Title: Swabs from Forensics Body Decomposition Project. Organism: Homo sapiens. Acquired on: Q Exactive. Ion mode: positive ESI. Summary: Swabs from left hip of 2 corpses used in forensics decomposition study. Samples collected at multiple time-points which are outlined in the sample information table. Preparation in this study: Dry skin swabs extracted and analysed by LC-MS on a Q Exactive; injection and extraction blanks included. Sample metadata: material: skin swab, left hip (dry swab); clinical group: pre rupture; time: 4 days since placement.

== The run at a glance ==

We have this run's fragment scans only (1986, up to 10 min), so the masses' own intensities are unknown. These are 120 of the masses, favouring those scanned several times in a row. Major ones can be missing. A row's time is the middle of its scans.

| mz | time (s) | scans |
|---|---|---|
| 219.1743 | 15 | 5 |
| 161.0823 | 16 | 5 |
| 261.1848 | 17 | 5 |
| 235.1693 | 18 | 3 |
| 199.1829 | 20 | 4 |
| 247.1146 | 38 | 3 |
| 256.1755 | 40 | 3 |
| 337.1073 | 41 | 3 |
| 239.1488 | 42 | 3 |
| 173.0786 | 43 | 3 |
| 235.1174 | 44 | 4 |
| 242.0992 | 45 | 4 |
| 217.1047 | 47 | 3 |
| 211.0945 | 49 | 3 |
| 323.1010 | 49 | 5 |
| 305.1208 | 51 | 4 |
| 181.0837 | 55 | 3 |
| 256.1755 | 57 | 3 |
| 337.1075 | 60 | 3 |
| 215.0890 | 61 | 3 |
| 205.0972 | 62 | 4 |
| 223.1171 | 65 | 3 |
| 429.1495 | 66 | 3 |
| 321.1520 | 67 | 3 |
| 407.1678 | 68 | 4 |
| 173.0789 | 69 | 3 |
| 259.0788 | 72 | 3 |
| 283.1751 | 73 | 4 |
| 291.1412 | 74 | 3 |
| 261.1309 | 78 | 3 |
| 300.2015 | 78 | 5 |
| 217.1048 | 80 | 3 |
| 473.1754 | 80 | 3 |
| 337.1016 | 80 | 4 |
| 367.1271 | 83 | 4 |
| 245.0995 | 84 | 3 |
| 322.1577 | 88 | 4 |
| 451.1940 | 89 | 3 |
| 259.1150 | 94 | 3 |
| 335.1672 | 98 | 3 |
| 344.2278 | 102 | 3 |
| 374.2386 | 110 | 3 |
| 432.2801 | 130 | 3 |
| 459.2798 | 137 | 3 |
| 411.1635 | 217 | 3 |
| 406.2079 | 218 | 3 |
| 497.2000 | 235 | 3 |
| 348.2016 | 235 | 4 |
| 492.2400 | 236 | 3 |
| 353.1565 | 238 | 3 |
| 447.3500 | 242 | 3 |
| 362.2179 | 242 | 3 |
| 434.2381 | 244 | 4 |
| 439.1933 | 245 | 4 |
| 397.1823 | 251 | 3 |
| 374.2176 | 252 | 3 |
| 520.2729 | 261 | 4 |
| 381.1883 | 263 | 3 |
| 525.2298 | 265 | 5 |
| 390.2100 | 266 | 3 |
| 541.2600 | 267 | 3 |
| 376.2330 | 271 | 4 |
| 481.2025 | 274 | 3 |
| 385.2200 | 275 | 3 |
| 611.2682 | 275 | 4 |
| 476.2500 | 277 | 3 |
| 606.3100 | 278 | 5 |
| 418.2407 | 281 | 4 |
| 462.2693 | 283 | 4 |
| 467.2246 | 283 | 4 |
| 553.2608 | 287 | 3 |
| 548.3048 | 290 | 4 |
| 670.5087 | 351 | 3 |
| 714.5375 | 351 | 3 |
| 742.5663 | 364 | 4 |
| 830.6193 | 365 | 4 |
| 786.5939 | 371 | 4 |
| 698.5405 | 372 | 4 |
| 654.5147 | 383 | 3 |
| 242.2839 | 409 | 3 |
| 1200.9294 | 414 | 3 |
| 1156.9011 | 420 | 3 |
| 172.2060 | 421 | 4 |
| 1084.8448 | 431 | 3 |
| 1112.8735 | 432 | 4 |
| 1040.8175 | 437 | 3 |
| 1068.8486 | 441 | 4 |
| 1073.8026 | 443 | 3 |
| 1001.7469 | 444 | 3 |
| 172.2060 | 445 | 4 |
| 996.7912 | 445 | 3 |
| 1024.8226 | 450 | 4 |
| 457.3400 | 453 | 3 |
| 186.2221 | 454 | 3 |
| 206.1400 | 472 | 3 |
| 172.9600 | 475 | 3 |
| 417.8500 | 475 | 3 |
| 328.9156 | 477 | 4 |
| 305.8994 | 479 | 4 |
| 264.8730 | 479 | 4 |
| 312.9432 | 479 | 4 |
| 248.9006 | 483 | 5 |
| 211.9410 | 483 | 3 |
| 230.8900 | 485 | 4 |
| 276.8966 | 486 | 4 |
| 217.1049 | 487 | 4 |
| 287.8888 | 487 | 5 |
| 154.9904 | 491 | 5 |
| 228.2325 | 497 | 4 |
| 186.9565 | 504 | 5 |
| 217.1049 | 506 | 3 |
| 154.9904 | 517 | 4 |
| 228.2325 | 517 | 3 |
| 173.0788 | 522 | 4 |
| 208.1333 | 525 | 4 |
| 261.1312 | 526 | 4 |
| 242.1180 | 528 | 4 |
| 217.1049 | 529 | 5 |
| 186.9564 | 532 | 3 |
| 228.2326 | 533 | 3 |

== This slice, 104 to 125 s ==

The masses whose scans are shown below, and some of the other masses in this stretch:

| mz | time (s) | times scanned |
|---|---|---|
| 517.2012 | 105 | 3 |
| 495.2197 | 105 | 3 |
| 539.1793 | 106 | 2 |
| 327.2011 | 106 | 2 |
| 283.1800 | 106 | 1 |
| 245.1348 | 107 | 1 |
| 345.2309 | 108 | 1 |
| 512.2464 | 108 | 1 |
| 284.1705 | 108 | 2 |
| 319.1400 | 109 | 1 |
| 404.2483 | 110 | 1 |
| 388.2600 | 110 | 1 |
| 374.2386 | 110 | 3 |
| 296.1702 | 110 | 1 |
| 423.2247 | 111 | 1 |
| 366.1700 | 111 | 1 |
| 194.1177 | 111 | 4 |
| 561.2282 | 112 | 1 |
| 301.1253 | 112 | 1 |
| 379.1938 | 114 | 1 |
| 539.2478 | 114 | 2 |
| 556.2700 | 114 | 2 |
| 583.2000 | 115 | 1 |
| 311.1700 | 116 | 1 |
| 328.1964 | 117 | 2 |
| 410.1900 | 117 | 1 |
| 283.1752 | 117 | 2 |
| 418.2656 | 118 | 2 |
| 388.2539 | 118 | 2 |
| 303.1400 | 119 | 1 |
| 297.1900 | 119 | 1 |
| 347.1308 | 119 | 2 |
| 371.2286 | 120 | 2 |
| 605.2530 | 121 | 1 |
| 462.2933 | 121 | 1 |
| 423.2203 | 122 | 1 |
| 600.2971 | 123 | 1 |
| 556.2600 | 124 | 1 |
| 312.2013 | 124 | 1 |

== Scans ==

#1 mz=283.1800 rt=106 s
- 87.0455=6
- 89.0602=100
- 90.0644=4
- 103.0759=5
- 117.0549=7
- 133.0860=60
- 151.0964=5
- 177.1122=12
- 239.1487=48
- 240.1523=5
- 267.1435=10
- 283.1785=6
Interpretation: By mass alone: 89.0602 C4H9O2+. Possible markers: 89.0602 (polyethylene glycol unit). No confident formula. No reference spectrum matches.

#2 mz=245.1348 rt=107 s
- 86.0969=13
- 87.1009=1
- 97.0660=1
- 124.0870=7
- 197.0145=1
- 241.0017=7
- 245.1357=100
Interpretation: No confident formula. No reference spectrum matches.

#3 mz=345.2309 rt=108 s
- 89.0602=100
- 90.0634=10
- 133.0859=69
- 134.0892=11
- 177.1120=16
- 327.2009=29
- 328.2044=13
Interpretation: [M+NH4]+ of C14H30O8, probably heptaethylene glycol, OCCOCCOCCOCCOCCOCCOCCO. What was isolated is the M+1 isotope of that ion. (p = 0.88)

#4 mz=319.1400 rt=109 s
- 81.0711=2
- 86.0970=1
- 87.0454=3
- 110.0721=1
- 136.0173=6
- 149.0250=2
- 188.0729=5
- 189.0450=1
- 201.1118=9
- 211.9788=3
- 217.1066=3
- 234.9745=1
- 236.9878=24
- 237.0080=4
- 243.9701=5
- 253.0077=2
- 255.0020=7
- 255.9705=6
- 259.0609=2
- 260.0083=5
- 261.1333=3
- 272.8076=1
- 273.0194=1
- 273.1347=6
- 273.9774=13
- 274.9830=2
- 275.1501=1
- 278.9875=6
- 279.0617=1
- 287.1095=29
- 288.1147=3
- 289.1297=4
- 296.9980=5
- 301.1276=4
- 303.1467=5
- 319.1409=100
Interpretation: Neutral losses: CH2O to 289.1297, CH2O2 to 273.1347. No confident formula. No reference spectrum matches.

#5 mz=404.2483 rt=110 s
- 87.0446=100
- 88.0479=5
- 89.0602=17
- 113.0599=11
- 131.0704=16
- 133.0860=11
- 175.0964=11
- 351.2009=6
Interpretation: By mass alone: 113.0599 C6H9O2+, 89.0602 C4H9O2+, 87.0446 C4H7O2+. Possible markers: 89.0602 (polyethylene glycol unit). Tentative formulas, best first: C20H38NO5S+, score 0.08. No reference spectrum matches.

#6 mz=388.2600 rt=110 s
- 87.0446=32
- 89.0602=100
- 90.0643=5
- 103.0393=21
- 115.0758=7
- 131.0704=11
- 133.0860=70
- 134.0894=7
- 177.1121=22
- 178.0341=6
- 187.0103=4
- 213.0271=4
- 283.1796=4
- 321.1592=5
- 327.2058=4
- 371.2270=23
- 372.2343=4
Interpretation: By mass alone: 131.0704 C6H11O3+, 115.0758 C6H11O2+, 103.0393 C4H7O3+, 89.0602 C4H9O2+, 87.0446 C4H7O2+. Possible markers: 89.0602 (polyethylene glycol unit). No confident formula. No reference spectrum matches.

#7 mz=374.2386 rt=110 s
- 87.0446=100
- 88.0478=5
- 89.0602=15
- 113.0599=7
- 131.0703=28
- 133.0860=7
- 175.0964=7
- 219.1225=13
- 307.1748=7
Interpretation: Tentative composition C15H36NO9+. (p = 0.66).
Candidates for C15H32O9 [M+NH4]+, with the chance of each:
  0.41 COC(O)COCCOCCOCCOCCOCCOCCO
  0.59 something else
Annotated peaks:
  87.0446 C4H7O2+
  89.0602 C4H9O2+
  113.0599 C6H9O2+
  131.0703 C6H11O3+
  175.0964 C8H15O4+
  307.1748 C14H27O7+

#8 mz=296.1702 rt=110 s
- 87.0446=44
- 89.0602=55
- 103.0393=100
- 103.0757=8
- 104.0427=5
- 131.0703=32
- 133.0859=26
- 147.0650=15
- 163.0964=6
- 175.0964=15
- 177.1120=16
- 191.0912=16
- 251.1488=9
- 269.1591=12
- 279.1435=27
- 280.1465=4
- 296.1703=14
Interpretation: [M+NH4]+ of C12H22O7; best candidate, uncertain: 1,4,7,10,13,16-hexaoxacyclooctadecan-2-one, O=C1COCCOCCOCCOCCOCCO1. (p = 0.65).
Candidates for C12H22O7 [M+NH4]+, with the chance of each:
  0.65 1,4,7,10,13,16-hexaoxacyclooctadecan-2-one, O=C1COCCOCCOCCOCCOCCO1
  0.35 something else
Annotated peaks:
  87.0446 C4H7O2+
  89.0602 C4H9O2+
  103.0393 C4H7O3+
  103.0757 C5H11O2+
  131.0703 C6H11O3+
  147.0650 C6H11O4+
  163.0964 C7H15O4+
  175.0964 C8H15O4+
  191.0912 C8H15O5+
  251.1488 C11H23O6+ loss of CH3NO
  269.1591 C11H25O7+ loss of HCN
  279.1435 C12H23O7+ loss of NH3
  296.1703 precursor

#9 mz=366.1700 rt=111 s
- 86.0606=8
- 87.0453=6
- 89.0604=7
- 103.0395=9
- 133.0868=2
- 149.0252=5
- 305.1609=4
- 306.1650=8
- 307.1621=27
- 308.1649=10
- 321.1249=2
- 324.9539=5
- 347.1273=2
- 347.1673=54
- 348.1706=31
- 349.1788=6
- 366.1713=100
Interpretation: By mass alone: 103.0395 C4H7O3+, 89.0604 C4H9O2+, 86.0606 C4H8NO+. No confident formula. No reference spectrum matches.

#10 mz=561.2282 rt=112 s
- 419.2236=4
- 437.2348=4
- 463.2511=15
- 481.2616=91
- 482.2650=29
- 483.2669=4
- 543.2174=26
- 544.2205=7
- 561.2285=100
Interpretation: C20H43NaO14P+; most likely C20H43O14P as [M+Na]+. No structure assigned. (p = 0.81).
Candidates for C20H43O14P [M+Na]+, with the chance of each:
  0.16 O=P(O)(O)OCCOCCOCCOCCOCCOCCOCCOCCOCCOCCO (in silico)
  0.84 something else
Annotated peaks:
  437.2348 C18H38NaO10+
  463.2511 C20H40NaO10+ loss of H3PO4
  481.2616 C20H42NaO11+ loss of HPO3
  543.2174 C20H41NaO13P+ loss of H2O
  561.2285 precursor

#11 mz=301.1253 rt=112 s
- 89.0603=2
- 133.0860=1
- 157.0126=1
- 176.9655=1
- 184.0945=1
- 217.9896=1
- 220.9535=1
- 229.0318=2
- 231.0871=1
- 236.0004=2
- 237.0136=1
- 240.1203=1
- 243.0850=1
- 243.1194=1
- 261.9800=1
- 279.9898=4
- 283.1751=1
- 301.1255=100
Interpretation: Comes out with scan 8, and together they fit one molecule, C12H22O7, as [M+NH4]+ there and [M+Na]+ here. That would make the ion C12H22NaO7+.

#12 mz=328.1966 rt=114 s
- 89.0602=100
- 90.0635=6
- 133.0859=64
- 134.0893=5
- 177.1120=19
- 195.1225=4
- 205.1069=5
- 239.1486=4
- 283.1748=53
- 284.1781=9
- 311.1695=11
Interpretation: [M+NH4]+ of C13H26O8, probably O=COCCOCCOCCOCCOCCOCCO. (p = 0.74). Class: Carboxylic acids and derivatives.
Candidates for C13H26O8 [M+NH4]+, with the chance of each:
  0.74 O=COCCOCCOCCOCCOCCOCCO
  0.26 something else
Annotated peaks:
  89.0602 C4H9O2+ (piece *CCOCCO)
  195.1225 C8H19O5+
  239.1486 C10H23O6+ loss of C3H7NO2
  283.1748 C12H27O7+ loss of CH3NO
  311.1695 C13H27O8+ loss of NH3

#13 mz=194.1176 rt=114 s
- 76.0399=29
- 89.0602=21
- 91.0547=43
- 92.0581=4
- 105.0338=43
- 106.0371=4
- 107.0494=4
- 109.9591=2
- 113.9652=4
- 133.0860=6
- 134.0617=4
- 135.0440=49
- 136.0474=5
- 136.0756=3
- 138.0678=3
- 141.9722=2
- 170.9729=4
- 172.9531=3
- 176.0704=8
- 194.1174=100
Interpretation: C11H16NO2+; most likely C11H15NO2 as [M+H]+. No structure assigned. (p = 0.79).
Annotated peaks:
  76.0399 C2H6NO2+
  91.0547 C7H7+
  105.0338 C7H5O+ loss of C4H11NO
  107.0494 C7H7O+ loss of C4H9NO
  135.0440 C8H7O2+ loss of C3H9N
  136.0756 C8H10NO+ loss of C3H6O
  194.1174 precursor

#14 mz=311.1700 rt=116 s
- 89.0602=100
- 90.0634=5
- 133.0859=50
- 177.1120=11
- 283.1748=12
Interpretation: Appears at about the same time as scan 12, and the two masses fit one molecule, C13H26O8, as [M+NH4]+ there and [M+H]+ here. [M+H]+ of C13H26O8, probably O=COCCOCCOCCOCCOCCOCCO. (p = 0.70).
Candidates for C13H26O8 [M+H]+, with the chance of each:
  0.70 O=COCCOCCOCCOCCOCCOCCO
  0.30 something else
Annotated peaks:
  89.0602 C4H9O2+ (piece *CCOCCO)
  283.1748 C12H27O7+ loss of CO

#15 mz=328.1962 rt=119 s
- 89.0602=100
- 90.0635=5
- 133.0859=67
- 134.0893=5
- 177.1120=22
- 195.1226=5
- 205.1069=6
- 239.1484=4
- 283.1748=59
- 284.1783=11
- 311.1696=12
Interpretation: [M+NH4]+ of C13H26O8, probably O=COCCOCCOCCOCCOCCOCCO. (p = 0.74).
Candidates for C13H26O8 [M+NH4]+, with the chance of each:
  0.74 O=COCCOCCOCCOCCOCCOCCO
  0.26 something else
Annotated peaks:
  89.0602 C4H9O2+ (piece *CCOCCO)
  195.1226 C8H19O5+
  239.1484 C10H23O6+ loss of C3H7NO2
  283.1748 C12H27O7+ loss of CH3NO
  311.1696 C13H27O8+ loss of NH3

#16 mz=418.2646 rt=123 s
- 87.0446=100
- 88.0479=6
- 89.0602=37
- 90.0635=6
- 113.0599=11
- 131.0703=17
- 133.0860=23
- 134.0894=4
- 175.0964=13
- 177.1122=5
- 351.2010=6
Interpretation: Tentatively COC(O)COCCOCCOCCOCCOCCOCCOCCO or a related isomer (C17H36O10, [M+NH4]+). (p = 0.51).
Candidates for C17H36O10 [M+NH4]+, with the chance of each:
  0.17 COC(O)COCCOCCOCCOCCOCCOCCOCCO
  0.83 something else
Annotated peaks:
  87.0446 C4H7O2+
  89.0602 C4H9O2+
  113.0599 C6H9O2+
  131.0703 C6H11O3+
  175.0964 C8H15O4+
  351.2010 C16H31O8+

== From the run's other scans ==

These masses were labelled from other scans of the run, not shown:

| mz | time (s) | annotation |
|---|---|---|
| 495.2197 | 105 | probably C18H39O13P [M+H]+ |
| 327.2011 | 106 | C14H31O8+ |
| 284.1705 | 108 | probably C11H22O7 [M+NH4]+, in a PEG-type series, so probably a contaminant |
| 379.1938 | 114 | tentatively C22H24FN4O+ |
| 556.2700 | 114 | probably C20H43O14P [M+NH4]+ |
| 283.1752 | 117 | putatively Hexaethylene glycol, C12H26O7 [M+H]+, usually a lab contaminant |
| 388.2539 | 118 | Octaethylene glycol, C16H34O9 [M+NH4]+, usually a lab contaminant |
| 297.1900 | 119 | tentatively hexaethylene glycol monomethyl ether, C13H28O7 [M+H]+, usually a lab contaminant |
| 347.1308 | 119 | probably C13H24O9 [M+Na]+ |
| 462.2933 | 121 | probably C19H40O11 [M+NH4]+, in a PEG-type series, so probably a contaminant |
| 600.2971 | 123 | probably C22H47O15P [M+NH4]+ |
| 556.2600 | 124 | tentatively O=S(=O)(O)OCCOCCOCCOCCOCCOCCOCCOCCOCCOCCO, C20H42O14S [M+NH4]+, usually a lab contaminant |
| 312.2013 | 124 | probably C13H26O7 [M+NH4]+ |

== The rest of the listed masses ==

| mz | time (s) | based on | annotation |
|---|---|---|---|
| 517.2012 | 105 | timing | probably [M+Na]+ of the molecule that gives 495.2197 (C18H39O13P) |
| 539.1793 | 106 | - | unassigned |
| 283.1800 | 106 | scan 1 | unassigned |
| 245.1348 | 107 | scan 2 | unassigned |
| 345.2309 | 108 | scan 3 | perhaps an isotope peak of C14H34NO8+ |
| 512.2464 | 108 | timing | probably [M+NH4]+ of the molecule that gives 495.2197 (C18H39O13P) |
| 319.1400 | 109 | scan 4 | unassigned |
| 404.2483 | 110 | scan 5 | unassigned |
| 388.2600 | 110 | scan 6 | unassigned |
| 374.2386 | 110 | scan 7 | tentatively C15H36NO9+, in a PEG-type series, so probably a contaminant |
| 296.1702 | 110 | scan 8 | tentatively 1,4,7,10,13,16-hexaoxacyclooctadecan-2-one, C12H22O7 [M+NH4]+, usually a lab contaminant |
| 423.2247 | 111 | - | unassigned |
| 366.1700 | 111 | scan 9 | unassigned |
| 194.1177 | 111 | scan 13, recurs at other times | probably C11H15NO2 [M+H]+ (perhaps background, or a peak's tail) |
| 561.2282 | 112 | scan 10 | probably C20H43O14P [M+Na]+, in a PEG-type series, so probably a contaminant |
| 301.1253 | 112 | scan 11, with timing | probably [M+Na]+ of the molecule that gives 296.1702 (tentatively 1,4,7,10,13,16-hexaoxacyclooctadecan-2-one), usually a lab contaminant |
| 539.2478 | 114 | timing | probably [M+H]+ of the molecule that gives 561.2282 (C20H43O14P), in a PEG-type series, so probably a contaminant |
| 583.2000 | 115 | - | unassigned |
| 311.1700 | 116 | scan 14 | likely O=COCCOCCOCCOCCOCCOCCO, C13H26O8 [M+H]+, usually a lab contaminant |
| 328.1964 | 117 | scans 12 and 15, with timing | probably [M+NH4]+ of the molecule that gives 311.1700 (likely O=COCCOCCOCCOCCOCCOCCO), usually a lab contaminant |
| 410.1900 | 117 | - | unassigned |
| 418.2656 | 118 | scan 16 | tentatively COC(O)COCCOCCOCCOCCOCCOCCOCCO or an isomer, C17H36O10 [M+NH4]+, usually a lab contaminant |
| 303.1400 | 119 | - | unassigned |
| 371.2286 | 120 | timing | probably [M+H]+ of the molecule that gives 388.2539 (Octaethylene glycol), usually a lab contaminant |
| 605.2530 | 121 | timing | probably [M+Na]+ of the molecule that gives 600.2971 (C22H47O15P) |
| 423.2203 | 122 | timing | probably [M+Na]+ of the molecule that gives 418.2656 (tentatively COC(O)COCCOCCOCCOCCOCCOCCOCCO or an isomer), usually a lab contaminant |

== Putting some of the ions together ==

- At 105 s, 3 masses probably come from one molecule, C18H39O13P: 495.2197 [M+H]+, 517.2012 [M+Na]+ and 512.2464 [M+NH4]+.
- At 110 s, 2 masses probably come from one molecule, tentatively 1,4,7,10,13,16-hexaoxacyclooctadecan-2-one (C12H22O7), usually a lab contaminant: 296.1702 [M+NH4]+ and 301.1253 [M+Na]+.
- At 112 s, 2 masses probably come from one molecule, C20H43O14P, in a PEG-type series, so probably a contaminant: 561.2282 [M+Na]+ and 539.2478 [M+H]+.
- At 116 s, 2 masses probably come from one molecule, likely O=COCCOCCOCCOCCOCCOCCO (C13H26O8), usually a lab contaminant: 311.1700 [M+H]+ and 328.1964 [M+NH4]+.
- At 118 s, 2 masses probably come from one molecule, tentatively COC(O)COCCOCCOCCOCCOCCOCCOCCO or an isomer (C17H36O10), usually a lab contaminant: 418.2656 [M+NH4]+ and 423.2203 [M+Na]+.
- At 118 s, 2 masses probably come from one molecule, Octaethylene glycol (C16H34O9), usually a lab contaminant: 388.2539 [M+NH4]+ and 371.2286 [M+H]+.
- At 123 s, 2 masses probably come from one molecule, C22H47O15P: 600.2971 [M+NH4]+ and 605.2530 [M+Na]+.